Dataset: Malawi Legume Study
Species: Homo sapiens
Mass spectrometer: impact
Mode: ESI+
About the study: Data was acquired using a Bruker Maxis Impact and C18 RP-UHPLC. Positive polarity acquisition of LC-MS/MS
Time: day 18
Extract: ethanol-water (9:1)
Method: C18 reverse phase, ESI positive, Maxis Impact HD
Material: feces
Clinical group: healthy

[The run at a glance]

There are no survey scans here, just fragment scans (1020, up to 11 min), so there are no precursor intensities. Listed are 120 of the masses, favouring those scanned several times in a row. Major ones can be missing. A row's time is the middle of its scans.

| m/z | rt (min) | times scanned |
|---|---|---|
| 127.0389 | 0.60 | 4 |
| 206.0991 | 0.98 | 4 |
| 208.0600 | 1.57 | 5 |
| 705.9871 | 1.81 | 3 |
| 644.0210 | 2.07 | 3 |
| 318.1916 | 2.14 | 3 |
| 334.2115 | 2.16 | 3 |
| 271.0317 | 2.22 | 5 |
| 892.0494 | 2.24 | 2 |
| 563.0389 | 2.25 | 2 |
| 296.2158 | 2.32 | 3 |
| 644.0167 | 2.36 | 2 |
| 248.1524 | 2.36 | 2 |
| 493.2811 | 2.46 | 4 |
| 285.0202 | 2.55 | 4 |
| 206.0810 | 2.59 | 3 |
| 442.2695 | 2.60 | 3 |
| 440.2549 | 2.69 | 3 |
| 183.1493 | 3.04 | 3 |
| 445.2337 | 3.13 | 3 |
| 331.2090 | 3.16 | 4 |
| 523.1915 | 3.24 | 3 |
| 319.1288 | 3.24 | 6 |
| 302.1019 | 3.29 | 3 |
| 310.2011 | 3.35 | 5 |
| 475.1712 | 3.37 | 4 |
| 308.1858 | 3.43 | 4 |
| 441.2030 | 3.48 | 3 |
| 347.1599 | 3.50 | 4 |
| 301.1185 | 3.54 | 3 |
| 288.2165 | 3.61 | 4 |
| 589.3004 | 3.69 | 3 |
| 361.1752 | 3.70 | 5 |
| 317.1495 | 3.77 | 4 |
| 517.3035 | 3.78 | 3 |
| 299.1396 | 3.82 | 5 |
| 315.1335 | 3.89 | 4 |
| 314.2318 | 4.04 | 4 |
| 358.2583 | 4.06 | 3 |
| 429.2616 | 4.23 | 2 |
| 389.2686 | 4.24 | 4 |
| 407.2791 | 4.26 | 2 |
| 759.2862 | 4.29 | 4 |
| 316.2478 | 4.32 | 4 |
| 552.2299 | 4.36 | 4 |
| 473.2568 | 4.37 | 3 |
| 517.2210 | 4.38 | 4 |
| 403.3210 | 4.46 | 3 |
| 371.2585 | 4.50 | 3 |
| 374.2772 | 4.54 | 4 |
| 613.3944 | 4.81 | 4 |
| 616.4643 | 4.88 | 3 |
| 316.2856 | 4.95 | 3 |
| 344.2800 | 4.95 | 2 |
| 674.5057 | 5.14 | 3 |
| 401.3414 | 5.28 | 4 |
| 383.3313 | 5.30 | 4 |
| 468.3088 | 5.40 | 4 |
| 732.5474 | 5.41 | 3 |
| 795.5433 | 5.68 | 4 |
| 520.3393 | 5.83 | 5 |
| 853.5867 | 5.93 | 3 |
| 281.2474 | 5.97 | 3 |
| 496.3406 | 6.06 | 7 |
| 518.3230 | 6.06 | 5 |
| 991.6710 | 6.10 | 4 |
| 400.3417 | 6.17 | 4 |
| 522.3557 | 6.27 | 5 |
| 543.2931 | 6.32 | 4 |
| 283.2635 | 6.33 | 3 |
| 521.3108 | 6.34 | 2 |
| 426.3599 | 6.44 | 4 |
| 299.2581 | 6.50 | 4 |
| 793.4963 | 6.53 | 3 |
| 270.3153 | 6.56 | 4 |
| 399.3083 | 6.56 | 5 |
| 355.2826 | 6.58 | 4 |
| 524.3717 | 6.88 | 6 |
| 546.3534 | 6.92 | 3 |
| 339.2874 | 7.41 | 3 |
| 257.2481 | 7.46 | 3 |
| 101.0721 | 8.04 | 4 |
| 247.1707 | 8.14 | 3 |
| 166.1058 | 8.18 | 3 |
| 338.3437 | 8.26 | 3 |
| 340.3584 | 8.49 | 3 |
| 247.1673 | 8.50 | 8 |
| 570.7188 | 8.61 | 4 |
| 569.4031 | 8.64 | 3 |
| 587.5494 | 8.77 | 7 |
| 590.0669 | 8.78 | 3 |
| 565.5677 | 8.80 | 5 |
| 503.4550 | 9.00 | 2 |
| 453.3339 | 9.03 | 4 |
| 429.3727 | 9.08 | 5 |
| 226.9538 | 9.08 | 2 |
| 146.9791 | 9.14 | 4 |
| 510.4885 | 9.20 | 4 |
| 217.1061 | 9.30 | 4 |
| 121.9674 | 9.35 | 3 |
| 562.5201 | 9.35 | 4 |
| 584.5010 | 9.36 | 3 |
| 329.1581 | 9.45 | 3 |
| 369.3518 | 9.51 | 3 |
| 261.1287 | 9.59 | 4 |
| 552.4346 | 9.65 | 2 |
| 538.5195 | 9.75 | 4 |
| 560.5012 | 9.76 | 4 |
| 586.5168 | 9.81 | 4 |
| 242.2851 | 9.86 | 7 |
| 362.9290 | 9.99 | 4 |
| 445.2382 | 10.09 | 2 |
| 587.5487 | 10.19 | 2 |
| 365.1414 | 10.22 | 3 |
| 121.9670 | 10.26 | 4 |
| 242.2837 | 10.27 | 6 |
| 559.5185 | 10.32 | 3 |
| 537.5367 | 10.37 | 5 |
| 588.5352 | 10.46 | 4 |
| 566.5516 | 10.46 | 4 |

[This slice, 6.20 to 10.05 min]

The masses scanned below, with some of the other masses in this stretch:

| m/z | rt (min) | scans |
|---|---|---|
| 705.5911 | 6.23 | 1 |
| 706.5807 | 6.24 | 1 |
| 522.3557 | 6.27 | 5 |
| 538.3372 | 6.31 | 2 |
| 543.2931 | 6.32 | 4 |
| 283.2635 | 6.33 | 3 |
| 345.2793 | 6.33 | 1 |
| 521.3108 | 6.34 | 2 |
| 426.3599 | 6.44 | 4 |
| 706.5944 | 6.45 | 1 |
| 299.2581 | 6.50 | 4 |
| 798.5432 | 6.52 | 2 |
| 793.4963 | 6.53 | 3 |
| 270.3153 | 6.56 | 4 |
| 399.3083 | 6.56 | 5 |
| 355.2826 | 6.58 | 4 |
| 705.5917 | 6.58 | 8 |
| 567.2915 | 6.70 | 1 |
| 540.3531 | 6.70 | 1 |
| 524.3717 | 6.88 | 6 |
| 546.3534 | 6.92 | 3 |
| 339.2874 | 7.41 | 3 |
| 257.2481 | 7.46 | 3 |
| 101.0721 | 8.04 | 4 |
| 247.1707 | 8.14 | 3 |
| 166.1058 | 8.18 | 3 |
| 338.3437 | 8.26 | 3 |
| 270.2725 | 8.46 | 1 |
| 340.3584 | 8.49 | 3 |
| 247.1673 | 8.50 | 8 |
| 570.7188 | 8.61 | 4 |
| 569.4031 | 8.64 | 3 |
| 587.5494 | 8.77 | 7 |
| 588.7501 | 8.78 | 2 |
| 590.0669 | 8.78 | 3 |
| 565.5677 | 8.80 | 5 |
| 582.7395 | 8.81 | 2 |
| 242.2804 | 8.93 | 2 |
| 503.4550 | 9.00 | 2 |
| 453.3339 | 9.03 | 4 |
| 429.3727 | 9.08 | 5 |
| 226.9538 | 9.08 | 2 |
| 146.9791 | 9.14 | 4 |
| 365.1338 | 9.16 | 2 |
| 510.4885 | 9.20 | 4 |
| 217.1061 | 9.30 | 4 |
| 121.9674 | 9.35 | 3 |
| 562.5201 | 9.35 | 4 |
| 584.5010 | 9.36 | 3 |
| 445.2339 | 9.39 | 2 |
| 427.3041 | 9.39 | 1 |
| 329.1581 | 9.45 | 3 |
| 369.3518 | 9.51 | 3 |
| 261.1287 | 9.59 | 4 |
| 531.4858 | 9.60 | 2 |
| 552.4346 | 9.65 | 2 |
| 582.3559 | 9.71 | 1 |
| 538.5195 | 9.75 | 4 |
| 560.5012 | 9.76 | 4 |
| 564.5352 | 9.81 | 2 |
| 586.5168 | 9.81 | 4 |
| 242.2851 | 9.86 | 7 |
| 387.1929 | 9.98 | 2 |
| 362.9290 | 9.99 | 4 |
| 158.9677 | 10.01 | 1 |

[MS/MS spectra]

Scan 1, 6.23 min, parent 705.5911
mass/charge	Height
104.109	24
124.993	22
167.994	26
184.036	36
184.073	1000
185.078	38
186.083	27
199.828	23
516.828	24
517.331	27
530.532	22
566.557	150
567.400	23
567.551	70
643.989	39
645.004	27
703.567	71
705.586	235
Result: SM 34:0;O2, C39H81N2O6P, [M+H]+; sphingomyelin by its class-specific fragments. Only the total of carbons and double bonds is known.
Peak assignments:
- 705.586: C39H82N2O6P+ precursor
- 184.073: C5H15NO4P+

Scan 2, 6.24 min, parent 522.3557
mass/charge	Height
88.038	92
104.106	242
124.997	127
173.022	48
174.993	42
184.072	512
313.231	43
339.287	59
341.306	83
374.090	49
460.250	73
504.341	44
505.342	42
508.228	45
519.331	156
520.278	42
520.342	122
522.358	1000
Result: lysophosphatidylcholine; LPC 18:1; C26H52NO7P; [M+H]+. The chain is known only by its carbons and double bonds.
Peak assignments:
- 522.358: C26H53NO7P+ precursor
- 341.306: C21H41O3+ loss of C5H12NO4P
- 339.287: C21H39O3+ loss of C5H14NO4P
- 184.072: C5H15NO4P+
- 173.022: C3H10O6P+
- 104.106: C5H14NO+
- 88.038: C3H6NO2+

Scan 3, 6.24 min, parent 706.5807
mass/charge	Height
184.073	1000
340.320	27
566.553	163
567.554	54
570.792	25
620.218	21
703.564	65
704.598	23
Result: C39H81NO7P+; most likely C39H80NO7P as [M+H]+. No structure assigned. (p = 0.83). Class: Glycerophospholipids.
Peak assignments:
- 566.553: C36H72NO3+ loss of C3H9O4P
- 184.073: C5H15NO4P+

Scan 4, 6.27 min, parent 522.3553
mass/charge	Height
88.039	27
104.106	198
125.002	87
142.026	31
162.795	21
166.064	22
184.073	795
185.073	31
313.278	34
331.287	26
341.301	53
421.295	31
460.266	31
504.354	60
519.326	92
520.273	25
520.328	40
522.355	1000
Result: lysophosphatidylcholine; LPC 18:1; C26H52NO7P; [M+H]+. The chain is known only by its carbons and double bonds.
Peak assignments:
- 522.355: C26H53NO7P+ precursor
- 184.073: C5H15NO4P+
- 104.106: C5H14NO+

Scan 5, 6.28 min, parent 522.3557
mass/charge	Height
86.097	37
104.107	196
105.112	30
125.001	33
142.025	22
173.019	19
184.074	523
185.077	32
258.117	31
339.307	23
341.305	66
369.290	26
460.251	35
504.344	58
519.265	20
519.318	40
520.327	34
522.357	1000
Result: LPC 18:1, C26H52NO7P, [M+H]+; lysophosphatidylcholine by its class-specific fragments. Double-bond position and branching are not determined.
Peak assignments:
- 522.357: C26H53NO7P+ precursor
- 504.344: C26H51NO6P+ loss of H2O
- 341.305: C21H41O3+ loss of C5H12NO4P
- 339.307: C25H39+
- 184.074: C5H15NO4P+
- 142.025: C2H9NO4P+
- 125.001: C2H6O4P+
- 104.107: C5H14NO+
- 86.097: C5H12N+

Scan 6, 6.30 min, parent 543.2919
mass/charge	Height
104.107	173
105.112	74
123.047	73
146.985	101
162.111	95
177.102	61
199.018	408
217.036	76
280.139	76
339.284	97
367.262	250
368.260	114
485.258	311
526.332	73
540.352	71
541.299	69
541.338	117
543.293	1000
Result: Composition C29H44NaO8+; not identified further. A better scan would help confirm this.

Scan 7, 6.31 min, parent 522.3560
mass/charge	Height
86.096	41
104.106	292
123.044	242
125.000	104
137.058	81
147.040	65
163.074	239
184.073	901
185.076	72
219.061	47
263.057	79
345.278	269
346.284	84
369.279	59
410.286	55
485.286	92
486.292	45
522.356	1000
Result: LPC 18:1, C26H52NO7P, [M+H]+; lysophosphatidylcholine by its class-specific fragments. Double-bond position and branching are not determined.
Peak assignments:
- 522.356: C26H53NO7P+ precursor
- 345.278: C23H37O2+
- 219.061: C5H16O7P+
- 184.073: C5H15NO4P+
- 125.000: C2H6O4P+
- 123.044: C7H7O2+
- 104.106: C5H14NO+
- 86.096: C5H12N+

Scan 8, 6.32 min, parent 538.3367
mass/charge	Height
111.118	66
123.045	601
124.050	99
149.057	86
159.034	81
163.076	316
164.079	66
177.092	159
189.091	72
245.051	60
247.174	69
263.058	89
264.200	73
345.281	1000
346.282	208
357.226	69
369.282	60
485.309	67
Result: Composition C29H48NO8+; not identified further. Another ion of the same compound would help confirm this. (p = 0.90).
Peak assignments:
- 485.309: C26H45O8+ loss of C3H3N
- 369.282: C25H37O2+ loss of C4H11NO6
- 357.226: C19H33O6+ loss of C10H15NO2
- 345.281: C23H37O2+ loss of C6H11NO6
- 189.091: C12H13O2+
- 177.092: C11H13O2+
- 163.076: C10H11O2+
- 123.045: C7H7O2+
- 111.118: C8H15+

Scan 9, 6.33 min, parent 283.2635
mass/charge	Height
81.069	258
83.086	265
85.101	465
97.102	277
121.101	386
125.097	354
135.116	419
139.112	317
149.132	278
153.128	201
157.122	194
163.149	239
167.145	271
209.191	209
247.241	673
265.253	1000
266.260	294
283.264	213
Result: Composition C18H35O2+; not identified further. (p = 1.00).
Peak assignments:
- 283.264: C18H35O2+ precursor
- 265.253: C18H33O+ loss of H2O
- 247.241: C18H31+ loss of 2 H2O
- 209.191: C14H25O+ loss of C4H10O
- 157.122: C9H17O2+ loss of C9H18
- 153.128: C10H17O+ loss of C8H18O
- 149.132: C11H17+
- 139.112: C9H15O+ loss of C9H20O
- 135.116: C10H15+
- 125.097: C8H13O+ loss of C10H22O
- 121.101: C9H13+
- 97.102: C7H13+ loss of C11H22O2
- 85.101: C6H13+ loss of C12H22O2
- 83.086: C6H11+
- 81.069: C6H9+

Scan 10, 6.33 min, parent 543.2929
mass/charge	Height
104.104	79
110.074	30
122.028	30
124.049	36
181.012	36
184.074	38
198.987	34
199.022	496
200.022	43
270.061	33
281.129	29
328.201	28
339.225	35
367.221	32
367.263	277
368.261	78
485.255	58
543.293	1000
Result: Composition C29H44NaO8+; not identified further. (p = 0.94).
Peak assignments:
- 543.293: C29H44NaO8+ precursor
- 199.022: C6H8NaO6+

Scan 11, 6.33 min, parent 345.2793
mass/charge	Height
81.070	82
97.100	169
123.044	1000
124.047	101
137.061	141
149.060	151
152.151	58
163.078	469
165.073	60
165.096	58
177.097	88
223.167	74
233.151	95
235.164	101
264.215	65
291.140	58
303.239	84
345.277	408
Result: C23H37O2+; most likely C23H36O2 as [M+H]+. No structure assigned. (p = 0.78).
Peak assignments:
- 345.277: C23H37O2+ precursor
- 149.060: C9H9O2+ loss of C14H28
- 137.061: C8H9O2+
- 123.044: C7H7O2+
- 81.070: C6H9+

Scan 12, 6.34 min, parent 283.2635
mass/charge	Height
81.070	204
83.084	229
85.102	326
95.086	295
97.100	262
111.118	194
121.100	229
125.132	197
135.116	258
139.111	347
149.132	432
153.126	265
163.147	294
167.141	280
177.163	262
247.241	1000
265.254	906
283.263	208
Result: Composition C18H35O2+; not identified further. (p = 1.00).
Peak assignments:
- 283.263: C18H35O2+ precursor
- 265.254: C18H33O+ loss of H2O
- 247.241: C18H31+ loss of 2 H2O
- 153.126: C10H17O+ loss of C8H18O
- 149.132: C11H17+
- 139.111: C9H15O+ loss of C9H20O
- 135.116: C10H15+
- 125.132: C9H17+ loss of C9H18O2
- 111.118: C8H15+ loss of C10H20O2
- 97.100: C7H13+ loss of C11H22O2
- 95.086: C7H11+ loss of C11H24O2
- 85.102: C6H13+ loss of C12H22O2
- 83.084: C6H11+
- 81.070: C6H9+

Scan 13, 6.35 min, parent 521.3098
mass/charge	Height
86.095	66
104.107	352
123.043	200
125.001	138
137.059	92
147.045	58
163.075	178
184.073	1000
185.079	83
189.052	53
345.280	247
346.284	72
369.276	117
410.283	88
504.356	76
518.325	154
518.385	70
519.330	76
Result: Mass differences fit C6H8O6 to 345.280. Fragments with one fitting formula: 104.107 C5H14NO+. Commonly read as 104.107 (choline), though other structures fit.

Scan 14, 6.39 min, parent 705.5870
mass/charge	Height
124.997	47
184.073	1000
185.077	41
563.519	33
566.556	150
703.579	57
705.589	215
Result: Lipid: SM 34:0;O2 (C39H81N2O6P, [M+H]+). Only the total of carbons and double bonds is known.
Peak assignments:
- 705.589: C39H82N2O6P+ precursor
- 184.073: C5H15NO4P+
- 124.997: C4HN2O3+

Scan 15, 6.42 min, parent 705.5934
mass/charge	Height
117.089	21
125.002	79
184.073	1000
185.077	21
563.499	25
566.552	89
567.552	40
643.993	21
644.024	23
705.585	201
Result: [M+H]+ of SM 34:0;O2, C39H81N2O6P (rule-based lipid annotation).
Peak assignments:
- 705.585: C39H82N2O6P+ precursor
- 566.552: C36H72NO3+ loss of C3H10NO3P
- 184.073: C5H15NO4P+

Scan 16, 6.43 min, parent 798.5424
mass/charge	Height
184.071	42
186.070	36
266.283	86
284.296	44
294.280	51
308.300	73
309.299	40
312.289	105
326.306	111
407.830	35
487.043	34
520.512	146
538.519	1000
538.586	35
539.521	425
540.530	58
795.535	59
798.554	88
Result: C40H81NO12P+; most likely C40H80NO12P as [M+H]+. No structure assigned. (p = 0.93).
Peak assignments:
- 538.519: C34H68NO3+
- 520.512: C34H66NO2+
- 326.306: C20H40NO2+
- 312.289: C19H38NO2+
- 294.280: C19H36NO+
- 284.296: C18H38NO+
- 266.283: C18H36N+

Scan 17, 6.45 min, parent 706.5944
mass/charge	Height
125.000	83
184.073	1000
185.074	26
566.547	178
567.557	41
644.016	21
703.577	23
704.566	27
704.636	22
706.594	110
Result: Tentatively the lipid SM 34:0;O2 (C39H81N2O6P, [M+H]+). What was isolated is the M+1 isotope of that ion. (p = 0.64)

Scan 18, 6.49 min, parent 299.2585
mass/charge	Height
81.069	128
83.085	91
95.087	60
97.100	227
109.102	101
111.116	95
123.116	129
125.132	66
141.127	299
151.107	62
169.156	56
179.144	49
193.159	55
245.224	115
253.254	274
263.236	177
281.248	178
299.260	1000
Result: Composition C18H35O3+; not identified further. (p = 1.00).
Peak assignments:
- 299.260: C18H35O3+ precursor
- 281.248: C18H33O2+ loss of H2O
- 263.236: C18H31O+ loss of 2 H2O
- 253.254: C17H33O+ loss of CH2O2
- 141.127: C9H17O+ loss of C9H18O2
- 125.132: C9H17+ loss of C9H18O3
- 123.116: C9H15+ loss of C9H20O3
- 111.116: C8H15+ loss of C10H20O3
- 109.102: C8H13+ loss of C10H22O3
- 97.100: C7H13+
- 95.087: C7H11+
- 83.085: C6H11+
- 81.069: C6H9+

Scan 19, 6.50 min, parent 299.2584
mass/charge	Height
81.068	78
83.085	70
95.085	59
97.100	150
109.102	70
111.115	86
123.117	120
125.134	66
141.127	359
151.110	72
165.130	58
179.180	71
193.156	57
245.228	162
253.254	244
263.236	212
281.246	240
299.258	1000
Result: Composition C18H35O3+; not identified further. (p = 1.00).
Peak assignments:
- 299.258: C18H35O3+ precursor
- 281.246: C18H33O2+ loss of H2O
- 263.236: C18H31O+ loss of 2 H2O
- 253.254: C17H33O+ loss of CH2O2
- 245.228: C18H29+ loss of 3 H2O
- 179.180: C13H23+ loss of C5H12O3
- 141.127: C9H17O+ loss of C9H18O2
- 123.117: C9H15+ loss of C9H20O3
- 109.102: C8H13+ loss of C10H22O3
- 97.100: C7H13+
- 95.085: C7H11+
- 83.085: C6H11+

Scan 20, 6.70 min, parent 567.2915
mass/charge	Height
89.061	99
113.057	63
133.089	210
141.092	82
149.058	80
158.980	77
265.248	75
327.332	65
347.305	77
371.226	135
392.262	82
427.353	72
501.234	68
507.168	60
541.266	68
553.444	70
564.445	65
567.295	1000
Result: Fragments with one fitting formula: 141.092 C8H13O2+, 89.061 C4H9O2+. Commonly read as 89.061 (polyethylene glycol unit), though other structures fit.

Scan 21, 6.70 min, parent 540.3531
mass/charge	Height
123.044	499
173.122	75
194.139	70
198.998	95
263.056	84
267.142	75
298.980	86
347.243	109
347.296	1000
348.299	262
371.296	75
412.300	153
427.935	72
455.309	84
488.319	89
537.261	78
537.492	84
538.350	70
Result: Best ion formula, uncertain: C29H50NO8+. (p = 0.54).
Peak assignments:
- 488.319: C25H46NO8+ loss of C4H4
- 371.296: C25H39O2+ loss of C4H11NO6
- 347.296: C23H39O2+ loss of C6H11NO6
- 347.243: C18H35O6+ loss of C11H15NO2
- 267.142: C11H23O7+
- 263.056: C13H11O6+
- 194.139: C8H20NO4+
- 123.044: C7H7O2+

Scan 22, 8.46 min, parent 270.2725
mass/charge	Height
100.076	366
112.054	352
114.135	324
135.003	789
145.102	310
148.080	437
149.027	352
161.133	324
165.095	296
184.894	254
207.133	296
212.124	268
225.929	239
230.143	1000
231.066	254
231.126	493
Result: No annotation.

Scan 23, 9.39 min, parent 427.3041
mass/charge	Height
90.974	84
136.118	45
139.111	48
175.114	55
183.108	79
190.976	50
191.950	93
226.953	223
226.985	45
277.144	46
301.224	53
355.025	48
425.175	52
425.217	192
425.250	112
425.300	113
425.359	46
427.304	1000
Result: No confident match or formula.

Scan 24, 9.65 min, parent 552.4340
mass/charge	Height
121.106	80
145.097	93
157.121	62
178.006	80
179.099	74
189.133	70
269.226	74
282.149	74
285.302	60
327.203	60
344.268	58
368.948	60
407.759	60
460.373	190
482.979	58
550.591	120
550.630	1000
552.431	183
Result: Fragments with one fitting formula: 145.097 C6H13N2O2+.

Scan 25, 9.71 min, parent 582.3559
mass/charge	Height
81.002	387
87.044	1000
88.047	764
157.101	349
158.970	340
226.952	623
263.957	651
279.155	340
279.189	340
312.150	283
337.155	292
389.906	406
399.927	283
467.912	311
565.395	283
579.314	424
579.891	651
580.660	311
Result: Fragments with one fitting formula: 157.101 C12H13+, 87.044 C4H7O2+.

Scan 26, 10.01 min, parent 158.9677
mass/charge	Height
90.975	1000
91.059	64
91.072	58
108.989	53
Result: Probably not a sample metabolite as such: salt cluster ion, C2H2O4Na3+. (p = 0.97)

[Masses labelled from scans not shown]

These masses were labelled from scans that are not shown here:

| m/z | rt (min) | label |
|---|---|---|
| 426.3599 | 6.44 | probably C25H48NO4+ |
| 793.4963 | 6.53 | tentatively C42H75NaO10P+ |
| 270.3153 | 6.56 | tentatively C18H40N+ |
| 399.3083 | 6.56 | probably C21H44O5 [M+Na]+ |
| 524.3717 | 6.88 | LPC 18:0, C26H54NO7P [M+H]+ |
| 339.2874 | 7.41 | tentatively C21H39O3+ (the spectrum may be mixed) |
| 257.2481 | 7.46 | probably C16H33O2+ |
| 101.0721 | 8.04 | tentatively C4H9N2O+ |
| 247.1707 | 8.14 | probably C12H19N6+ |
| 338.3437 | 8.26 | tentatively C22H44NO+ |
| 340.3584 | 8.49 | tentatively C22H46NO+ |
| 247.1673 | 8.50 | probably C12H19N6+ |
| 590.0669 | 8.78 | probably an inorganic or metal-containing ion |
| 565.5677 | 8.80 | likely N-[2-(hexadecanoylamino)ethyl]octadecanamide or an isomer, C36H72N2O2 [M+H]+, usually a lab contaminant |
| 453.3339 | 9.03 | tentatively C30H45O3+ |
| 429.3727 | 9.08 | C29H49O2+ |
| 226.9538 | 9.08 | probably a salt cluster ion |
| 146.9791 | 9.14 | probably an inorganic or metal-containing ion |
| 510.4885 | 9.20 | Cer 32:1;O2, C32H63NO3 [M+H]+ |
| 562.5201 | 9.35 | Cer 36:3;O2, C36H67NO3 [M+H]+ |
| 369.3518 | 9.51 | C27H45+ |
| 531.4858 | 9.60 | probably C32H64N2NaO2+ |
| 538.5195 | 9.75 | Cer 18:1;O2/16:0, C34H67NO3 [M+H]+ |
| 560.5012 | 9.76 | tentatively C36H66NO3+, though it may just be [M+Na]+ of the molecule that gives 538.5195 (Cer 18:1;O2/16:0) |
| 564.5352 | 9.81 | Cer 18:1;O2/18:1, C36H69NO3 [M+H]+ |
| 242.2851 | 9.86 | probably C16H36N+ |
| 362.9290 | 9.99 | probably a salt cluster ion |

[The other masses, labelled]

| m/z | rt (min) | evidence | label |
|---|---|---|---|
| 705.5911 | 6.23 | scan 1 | SM 34:0;O2, C39H81N2O6P [M+H]+ |
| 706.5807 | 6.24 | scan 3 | probably C39H80NO7P [M+H]+ |
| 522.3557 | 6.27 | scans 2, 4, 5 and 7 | LPC 18:1, C26H52NO7P [M+H]+ |
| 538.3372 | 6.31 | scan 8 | probably C29H48NO8+ |
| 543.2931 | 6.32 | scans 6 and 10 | probably C29H44NaO8+ |
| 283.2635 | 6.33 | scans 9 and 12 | C18H35O2+ |
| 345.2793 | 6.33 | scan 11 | probably C23H36O2 [M+H]+ |
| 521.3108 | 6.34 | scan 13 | unlabelled |
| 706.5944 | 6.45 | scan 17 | perhaps an isotope peak of C39H82N2O6P+ |
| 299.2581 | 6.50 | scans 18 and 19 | C18H35O3+ |
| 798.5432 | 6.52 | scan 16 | probably C40H80NO12P [M+H]+ |
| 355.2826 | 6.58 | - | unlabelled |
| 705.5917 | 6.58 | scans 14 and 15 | SM 34:0;O2, C39H81N2O6P [M+H]+ |
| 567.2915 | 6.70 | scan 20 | unlabelled |
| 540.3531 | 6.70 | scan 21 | tentatively C29H50NO8+ |
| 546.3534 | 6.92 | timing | probably [M+Na]+ of the molecule that gives 524.3717 (LPC 18:0) |
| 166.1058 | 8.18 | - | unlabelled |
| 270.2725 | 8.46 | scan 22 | unlabelled |
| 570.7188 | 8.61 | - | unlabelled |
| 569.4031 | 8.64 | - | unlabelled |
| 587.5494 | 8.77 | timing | probably [M+Na]+ of the molecule that gives 565.5677 (likely N-[2-(hexadecanoylamino)ethyl]octadecanamide or an isomer), usually a lab contaminant |
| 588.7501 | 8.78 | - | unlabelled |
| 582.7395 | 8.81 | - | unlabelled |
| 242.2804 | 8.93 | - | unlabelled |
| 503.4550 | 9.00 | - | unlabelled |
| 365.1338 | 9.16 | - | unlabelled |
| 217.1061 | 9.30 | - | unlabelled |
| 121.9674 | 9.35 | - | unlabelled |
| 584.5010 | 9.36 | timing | probably [M+Na]+ of the molecule that gives 562.5201 (Cer 36:3;O2) |
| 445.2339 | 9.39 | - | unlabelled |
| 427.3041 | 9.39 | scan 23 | unlabelled |
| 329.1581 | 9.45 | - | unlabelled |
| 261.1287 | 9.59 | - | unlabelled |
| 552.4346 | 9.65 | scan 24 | unlabelled |
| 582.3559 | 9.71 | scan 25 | unlabelled |
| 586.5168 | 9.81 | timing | probably [M+Na]+ of the molecule that gives 564.5352 (Cer 18:1;O2/18:1) |
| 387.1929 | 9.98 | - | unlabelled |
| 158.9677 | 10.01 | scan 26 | probably a salt cluster ion |

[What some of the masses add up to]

- At 6.88 min, 2 masses probably come from one molecule, LPC 18:0 (C26H54NO7P): 524.3717 [M+H]+ and 546.3534 [M+Na]+.
- At 8.80 min, 2 masses probably come from one molecule, likely N-[2-(hexadecanoylamino)ethyl]octadecanamide or an isomer (C36H72N2O2), usually a lab contaminant: 565.5677 [M+H]+ and 587.5494 [M+Na]+.
- At 9.35 min, 2 masses probably come from one molecule, Cer 36:3;O2 (C36H67NO3): 562.5201 [M+H]+ and 584.5010 [M+Na]+.
- At 9.81 min, 2 masses probably come from one molecule, Cer 18:1;O2/18:1 (C36H69NO3): 564.5352 [M+H]+ and 586.5168 [M+Na]+.